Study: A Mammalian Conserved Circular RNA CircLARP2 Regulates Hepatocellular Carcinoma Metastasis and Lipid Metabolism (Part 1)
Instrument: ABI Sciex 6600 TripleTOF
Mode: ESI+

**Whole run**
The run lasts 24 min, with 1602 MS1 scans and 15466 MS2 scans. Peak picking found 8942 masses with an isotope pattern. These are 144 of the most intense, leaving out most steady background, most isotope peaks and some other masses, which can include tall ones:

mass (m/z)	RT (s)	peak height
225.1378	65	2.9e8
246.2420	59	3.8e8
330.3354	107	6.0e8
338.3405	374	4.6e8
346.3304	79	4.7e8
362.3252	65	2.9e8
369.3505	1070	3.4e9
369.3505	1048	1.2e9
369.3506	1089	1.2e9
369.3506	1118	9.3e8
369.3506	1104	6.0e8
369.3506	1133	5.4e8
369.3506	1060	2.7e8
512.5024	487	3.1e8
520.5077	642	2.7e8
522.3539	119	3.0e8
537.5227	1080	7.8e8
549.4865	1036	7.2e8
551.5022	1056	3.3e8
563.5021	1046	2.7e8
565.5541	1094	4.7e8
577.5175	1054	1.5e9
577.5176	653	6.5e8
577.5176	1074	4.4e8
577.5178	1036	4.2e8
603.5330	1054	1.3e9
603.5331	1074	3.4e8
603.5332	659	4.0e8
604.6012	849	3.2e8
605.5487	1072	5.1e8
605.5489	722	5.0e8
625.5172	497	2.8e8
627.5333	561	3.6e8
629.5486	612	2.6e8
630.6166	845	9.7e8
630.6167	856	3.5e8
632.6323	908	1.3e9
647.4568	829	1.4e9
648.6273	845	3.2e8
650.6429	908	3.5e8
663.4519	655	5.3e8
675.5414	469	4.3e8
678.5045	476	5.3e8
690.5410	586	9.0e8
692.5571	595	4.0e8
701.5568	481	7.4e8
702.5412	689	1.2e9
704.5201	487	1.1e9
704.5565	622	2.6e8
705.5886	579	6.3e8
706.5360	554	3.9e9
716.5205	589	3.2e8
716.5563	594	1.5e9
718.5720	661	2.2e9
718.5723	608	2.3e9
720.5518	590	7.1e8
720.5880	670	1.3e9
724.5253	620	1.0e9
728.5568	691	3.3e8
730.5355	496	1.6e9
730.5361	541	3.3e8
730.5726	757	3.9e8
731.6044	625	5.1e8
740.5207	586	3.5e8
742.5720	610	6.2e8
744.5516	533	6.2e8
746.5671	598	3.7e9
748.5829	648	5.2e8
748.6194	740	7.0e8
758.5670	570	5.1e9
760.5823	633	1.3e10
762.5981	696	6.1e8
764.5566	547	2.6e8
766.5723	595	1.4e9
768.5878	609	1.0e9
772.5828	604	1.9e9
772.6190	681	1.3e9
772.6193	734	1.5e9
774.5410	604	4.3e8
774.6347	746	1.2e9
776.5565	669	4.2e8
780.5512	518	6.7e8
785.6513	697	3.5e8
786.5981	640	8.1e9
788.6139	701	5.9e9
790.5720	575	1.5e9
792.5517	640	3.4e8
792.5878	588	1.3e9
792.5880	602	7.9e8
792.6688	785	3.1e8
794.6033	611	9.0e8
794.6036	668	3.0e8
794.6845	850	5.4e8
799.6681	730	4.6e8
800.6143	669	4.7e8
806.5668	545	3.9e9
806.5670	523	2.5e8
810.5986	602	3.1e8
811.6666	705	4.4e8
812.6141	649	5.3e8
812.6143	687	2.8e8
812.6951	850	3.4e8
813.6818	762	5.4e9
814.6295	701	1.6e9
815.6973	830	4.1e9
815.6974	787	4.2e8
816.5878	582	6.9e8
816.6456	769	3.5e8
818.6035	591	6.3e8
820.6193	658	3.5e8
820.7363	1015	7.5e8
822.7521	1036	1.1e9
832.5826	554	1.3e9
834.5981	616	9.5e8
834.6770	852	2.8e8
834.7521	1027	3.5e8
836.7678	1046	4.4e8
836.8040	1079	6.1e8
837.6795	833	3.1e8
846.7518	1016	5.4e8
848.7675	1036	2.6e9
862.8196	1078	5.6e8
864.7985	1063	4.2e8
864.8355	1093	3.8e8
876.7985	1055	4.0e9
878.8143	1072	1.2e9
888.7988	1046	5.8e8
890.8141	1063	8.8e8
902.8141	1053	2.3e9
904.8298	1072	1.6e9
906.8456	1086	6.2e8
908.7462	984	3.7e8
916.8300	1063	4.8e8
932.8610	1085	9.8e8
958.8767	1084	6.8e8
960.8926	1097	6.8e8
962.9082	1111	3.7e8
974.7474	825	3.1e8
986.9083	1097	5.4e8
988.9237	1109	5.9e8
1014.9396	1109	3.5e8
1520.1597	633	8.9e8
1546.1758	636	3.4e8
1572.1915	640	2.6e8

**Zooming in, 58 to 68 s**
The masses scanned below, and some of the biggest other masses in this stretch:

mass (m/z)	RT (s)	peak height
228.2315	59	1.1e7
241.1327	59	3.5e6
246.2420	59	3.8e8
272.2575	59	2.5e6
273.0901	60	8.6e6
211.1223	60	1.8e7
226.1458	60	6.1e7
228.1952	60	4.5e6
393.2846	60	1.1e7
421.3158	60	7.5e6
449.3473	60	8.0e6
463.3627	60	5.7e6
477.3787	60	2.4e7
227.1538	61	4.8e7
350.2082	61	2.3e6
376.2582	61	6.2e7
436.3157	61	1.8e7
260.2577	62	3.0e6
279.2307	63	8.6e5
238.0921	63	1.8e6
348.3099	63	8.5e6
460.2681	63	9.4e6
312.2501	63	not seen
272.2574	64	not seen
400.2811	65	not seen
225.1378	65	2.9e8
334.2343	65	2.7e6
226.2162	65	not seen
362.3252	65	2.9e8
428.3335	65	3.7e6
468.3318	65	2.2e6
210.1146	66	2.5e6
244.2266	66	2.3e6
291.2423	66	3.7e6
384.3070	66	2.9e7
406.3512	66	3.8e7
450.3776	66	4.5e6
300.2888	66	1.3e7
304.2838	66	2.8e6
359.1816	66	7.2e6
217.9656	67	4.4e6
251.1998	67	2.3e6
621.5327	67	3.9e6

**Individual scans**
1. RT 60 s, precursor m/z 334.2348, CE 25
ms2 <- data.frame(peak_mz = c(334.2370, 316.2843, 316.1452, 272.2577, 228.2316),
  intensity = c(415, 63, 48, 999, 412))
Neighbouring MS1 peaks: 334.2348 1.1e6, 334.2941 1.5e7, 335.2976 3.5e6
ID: The ion is C18H33NNaO3+. Another ion of the same compound would help confirm this. The spectrum may be mixed.

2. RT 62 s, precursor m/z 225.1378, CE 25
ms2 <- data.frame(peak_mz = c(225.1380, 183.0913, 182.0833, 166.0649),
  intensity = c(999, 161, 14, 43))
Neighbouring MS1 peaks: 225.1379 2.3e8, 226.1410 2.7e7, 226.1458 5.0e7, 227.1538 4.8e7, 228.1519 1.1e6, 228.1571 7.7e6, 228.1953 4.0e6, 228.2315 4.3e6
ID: Likely formula C15H16N2 ([M+H]+, ion C15H17N2+). Confidence 0.99.
Peak formulas, by exact mass:
  166.0649 C12H8N+ loss of C3H9N
  183.0913 C12H11N2+ loss of C3H6
  225.1380 C15H17N2+ (precursor)

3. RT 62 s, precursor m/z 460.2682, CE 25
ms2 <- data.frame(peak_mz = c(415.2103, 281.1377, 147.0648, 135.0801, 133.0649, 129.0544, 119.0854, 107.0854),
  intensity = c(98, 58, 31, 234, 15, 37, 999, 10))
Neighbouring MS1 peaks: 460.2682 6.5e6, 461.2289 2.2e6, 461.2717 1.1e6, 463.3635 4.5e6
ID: Precursor ion composition C26H38NO6+; no structure assigned.
Peak formulas, by exact mass:
  119.0854 C9H11+
  135.0801 C9H11O+
  281.1377 C15H21O5+
  415.2103 C24H31O6+ loss of C2H7N

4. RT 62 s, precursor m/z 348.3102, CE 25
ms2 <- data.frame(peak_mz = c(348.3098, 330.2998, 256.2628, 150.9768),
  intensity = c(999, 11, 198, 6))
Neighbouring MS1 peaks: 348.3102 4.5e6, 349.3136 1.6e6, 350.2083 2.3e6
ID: Best ion formula, uncertain: C19H42NO4+. Confidence 0.76.
Peak formulas, by exact mass:
  256.2628 C16H34NO+ loss of C3H8O3
  330.2998 C19H40NO3+ loss of H2O
  348.3098 C19H42NO4+ (precursor)

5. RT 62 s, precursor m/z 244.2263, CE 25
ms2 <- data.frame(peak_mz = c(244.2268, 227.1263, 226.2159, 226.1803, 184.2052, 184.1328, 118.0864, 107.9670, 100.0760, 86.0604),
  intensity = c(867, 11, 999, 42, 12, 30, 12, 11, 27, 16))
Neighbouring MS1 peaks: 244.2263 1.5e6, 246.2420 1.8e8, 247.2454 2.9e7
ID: Likely formula C14H29NO2 ([M+H]+, ion C14H30NO2+). Confidence 0.93.
Peak formulas, by exact mass:
  226.2159 C14H28NO+ loss of H2O
  244.2268 C14H30NO2+ (precursor)

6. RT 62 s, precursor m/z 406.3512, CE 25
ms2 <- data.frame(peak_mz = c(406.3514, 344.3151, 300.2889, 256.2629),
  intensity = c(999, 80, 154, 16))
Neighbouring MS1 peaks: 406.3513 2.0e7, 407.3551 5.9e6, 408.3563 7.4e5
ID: [M+H]+ of C22H47NO5; a weak lead is CCCCCCCCCCCCN(CCOCCO)CCOCCOCCO or something close to it. Confidence 0.67. Likely class: Organonitrogen compounds.
Peak formulas, by exact mass:
  256.2629 C16H34NO+
  300.2889 C18H38NO2+
  344.3151 C20H42NO3+ loss of C2H6O2
  406.3514 C22H48NO5+ (precursor)

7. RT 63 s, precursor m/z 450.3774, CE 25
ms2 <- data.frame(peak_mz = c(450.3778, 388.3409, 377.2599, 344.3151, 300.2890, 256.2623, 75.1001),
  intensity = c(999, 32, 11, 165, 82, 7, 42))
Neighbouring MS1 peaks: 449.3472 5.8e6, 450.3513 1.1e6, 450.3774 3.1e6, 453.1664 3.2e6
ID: Ranked ion formulas (unconfirmed): C24H52NO6+ 0.36.

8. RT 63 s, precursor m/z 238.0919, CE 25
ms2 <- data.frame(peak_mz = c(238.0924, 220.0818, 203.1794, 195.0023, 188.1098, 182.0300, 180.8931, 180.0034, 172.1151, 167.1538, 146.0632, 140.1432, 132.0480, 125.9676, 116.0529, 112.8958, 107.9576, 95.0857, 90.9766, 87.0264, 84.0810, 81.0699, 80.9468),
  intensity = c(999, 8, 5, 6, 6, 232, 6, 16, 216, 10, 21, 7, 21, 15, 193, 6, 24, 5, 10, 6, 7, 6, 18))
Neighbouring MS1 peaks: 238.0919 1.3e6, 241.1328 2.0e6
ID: Ranked ion formulas (unconfirmed): C9H20NO2S2+ 0.66. Top candidate: [M+H]+ of C9H19NO2S2. Assuming C9H20NO2S2+: fragment formulas: 182.0300 C5H12NO2S2+, 172.1151 C9H18NS+, 146.0632 C6H12NOS+, 132.0480 C5H10NOS+, 125.9676 CH4NO2S2+, 116.0529 C5H10NS+, 107.9576 CH2NOS2+, 80.9468 HOS2+. Losses from the precursor: C4H8 to 182.0300.

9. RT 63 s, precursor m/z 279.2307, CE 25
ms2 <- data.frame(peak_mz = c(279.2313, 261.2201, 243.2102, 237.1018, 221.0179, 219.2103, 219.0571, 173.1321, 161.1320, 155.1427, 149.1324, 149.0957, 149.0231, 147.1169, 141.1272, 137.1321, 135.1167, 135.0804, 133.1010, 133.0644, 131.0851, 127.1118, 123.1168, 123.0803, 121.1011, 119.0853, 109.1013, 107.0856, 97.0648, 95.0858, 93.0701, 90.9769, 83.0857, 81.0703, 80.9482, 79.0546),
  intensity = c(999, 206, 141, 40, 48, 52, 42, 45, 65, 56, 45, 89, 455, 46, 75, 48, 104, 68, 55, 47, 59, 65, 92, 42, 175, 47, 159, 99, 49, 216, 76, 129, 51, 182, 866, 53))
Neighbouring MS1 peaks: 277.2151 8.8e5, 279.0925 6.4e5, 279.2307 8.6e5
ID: The ion is C18H31O2+.

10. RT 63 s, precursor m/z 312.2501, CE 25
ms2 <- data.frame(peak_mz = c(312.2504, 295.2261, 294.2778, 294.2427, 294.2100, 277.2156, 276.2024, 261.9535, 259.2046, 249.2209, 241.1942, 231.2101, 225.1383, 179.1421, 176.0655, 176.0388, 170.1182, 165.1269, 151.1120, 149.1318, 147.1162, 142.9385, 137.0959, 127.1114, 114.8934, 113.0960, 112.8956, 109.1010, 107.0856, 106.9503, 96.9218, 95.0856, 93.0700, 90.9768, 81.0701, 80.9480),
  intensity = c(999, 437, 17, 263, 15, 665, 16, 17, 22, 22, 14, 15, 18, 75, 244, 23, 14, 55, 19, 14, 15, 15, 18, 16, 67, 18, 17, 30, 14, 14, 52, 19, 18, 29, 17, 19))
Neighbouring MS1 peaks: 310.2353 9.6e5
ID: Best ion formula, uncertain: C16H35NNaO3+. Another ion of the same compound would help confirm this.

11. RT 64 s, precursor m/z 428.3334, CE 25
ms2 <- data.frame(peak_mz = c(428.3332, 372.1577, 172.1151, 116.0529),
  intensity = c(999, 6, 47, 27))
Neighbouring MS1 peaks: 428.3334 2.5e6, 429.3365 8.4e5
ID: Appears at about the same time as scan 6, and the two masses fit one molecule, C22H47NO5, as [M+H]+ there and [M+Na]+ here. So this ion is probably C22H47NNaO5+.

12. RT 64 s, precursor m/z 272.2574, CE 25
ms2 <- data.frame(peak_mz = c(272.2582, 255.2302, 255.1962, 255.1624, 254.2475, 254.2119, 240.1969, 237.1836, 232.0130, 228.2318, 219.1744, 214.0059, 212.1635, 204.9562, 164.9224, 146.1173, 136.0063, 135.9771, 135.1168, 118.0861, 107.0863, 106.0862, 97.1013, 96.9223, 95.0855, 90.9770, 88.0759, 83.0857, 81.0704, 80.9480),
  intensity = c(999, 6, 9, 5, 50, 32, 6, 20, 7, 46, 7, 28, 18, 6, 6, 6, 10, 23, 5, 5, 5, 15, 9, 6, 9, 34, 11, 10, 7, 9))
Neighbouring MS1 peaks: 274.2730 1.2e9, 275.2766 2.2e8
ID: The ion is C16H34NO2+.

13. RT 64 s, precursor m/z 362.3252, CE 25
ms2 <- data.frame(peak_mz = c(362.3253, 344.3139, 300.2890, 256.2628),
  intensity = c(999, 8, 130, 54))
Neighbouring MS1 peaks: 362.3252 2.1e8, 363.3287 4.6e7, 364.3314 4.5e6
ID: Likely formula C20H43NO4 ([M+H]+, ion C20H44NO4+). Confidence 0.87.
Peak formulas, by exact mass:
  256.2628 C16H34NO+
  300.2890 C18H38NO2+ loss of C2H6O2
  362.3253 C20H44NO4+ (precursor)
Structure candidates for C20H43NO4 [M+H]+, most likely first:
  CCCCCCCCCCCCN(CCOCCO)CCOCCO, p=36%
  something else, p=64%

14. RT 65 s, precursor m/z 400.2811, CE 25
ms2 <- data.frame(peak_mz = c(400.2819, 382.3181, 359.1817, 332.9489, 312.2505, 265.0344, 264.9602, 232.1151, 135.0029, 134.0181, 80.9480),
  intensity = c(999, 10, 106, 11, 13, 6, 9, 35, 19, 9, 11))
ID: The ion is C20H43KNO4+. Another ion of the same compound would help confirm this.

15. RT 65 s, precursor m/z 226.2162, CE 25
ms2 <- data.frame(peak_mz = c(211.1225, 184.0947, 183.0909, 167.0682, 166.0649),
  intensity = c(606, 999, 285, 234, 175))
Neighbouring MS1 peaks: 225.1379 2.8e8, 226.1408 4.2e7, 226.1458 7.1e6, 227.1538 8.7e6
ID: Best ion formula, uncertain: C14H28NO+. Another ion of the same compound would help confirm this.

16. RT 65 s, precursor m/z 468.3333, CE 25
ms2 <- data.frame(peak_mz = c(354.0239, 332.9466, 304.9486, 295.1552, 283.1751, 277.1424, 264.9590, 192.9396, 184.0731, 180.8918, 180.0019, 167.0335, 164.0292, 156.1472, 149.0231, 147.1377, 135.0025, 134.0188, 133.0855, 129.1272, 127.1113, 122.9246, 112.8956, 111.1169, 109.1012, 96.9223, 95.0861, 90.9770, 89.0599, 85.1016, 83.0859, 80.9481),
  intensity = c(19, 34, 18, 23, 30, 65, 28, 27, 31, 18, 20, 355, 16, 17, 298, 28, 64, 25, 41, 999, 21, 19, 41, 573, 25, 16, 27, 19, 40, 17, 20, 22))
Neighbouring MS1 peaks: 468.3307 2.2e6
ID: Fragments with one fitting formula: 129.1272 C8H17O+, 111.1169 C8H15+.

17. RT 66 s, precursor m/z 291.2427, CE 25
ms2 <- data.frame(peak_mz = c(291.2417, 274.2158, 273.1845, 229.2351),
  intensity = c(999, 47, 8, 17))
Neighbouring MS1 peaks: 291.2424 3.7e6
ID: Best ion formula, uncertain: C18H31N2O+. Confidence 0.63.
Peak formulas, by exact mass:
  274.2158 C18H28NO+ loss of NH3
  291.2417 C18H31N2O+ (precursor)

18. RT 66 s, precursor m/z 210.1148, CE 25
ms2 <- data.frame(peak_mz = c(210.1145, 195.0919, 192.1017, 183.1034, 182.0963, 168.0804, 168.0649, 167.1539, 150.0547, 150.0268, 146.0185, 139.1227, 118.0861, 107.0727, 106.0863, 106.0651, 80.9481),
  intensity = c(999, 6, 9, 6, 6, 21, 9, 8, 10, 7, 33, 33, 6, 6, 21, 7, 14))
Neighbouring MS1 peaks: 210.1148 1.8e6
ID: Losses from the precursor: HCN to 183.1034. Fragments with one fitting formula: 118.0861 C5H12NO2+, 106.0863 C4H12NO2+.

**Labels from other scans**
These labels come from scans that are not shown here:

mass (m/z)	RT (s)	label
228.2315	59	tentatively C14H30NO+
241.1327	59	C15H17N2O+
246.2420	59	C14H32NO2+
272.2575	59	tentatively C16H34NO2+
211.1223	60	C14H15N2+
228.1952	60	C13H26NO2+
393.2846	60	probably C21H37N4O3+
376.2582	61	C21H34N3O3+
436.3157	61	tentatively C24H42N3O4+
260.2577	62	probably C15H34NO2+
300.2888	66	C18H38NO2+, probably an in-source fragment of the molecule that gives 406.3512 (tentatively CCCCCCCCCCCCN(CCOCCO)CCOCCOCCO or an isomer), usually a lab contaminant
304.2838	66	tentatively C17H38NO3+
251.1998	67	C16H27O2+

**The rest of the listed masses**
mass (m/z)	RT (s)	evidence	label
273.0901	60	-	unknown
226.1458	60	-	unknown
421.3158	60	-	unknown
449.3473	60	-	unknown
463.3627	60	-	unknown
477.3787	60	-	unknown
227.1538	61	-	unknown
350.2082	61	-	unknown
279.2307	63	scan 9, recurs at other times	probably C18H31O2+ (perhaps background, or a peak's tail)
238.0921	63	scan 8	unknown
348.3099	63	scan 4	tentatively C19H42NO4+
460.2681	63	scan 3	C26H38NO6+
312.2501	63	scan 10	tentatively C16H35NNaO3+ (not in the survey scan, so doubtful)
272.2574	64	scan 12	probably C16H34NO2+ (not in the survey scan, so doubtful)
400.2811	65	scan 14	probably C20H43KNO4+ (not in the survey scan, so doubtful)
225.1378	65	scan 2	probably C15H16N2 [M+H]+
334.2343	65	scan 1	probably C18H33NNaO3+ (the spectrum may be mixed)
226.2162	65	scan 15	tentatively C14H28NO+ (not in the survey scan, so doubtful)
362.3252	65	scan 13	probably C20H43NO4 [M+H]+
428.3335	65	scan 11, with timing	probably [M+Na]+ of the molecule that gives 406.3512 (tentatively CCCCCCCCCCCCN(CCOCCO)CCOCCOCCO or an isomer), usually a lab contaminant
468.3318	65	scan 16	unknown
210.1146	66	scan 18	unknown
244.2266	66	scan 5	probably C14H29NO2 [M+H]+
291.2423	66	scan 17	tentatively C18H31N2O+
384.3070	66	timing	probably [M+Na]+ of the molecule that gives 362.3252 (C20H43NO4)
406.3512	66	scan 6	tentatively CCCCCCCCCCCCN(CCOCCO)CCOCCOCCO or an isomer, C22H47NO5 [M+H]+, usually a lab contaminant
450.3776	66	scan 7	unknown
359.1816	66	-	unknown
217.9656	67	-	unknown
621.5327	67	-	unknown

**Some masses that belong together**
- At 65 s, 2 masses probably come from one molecule, C20H43NO4: 362.3252 [M+H]+ and 384.3070 [M+Na]+.
- At 66 s, 3 masses probably come from one molecule, tentatively CCCCCCCCCCCCN(CCOCCO)CCOCCOCCO or an isomer (C22H47NO5), usually a lab contaminant: 406.3512 [M+H]+, 428.3335 [M+Na]+ and 300.2888 fragment.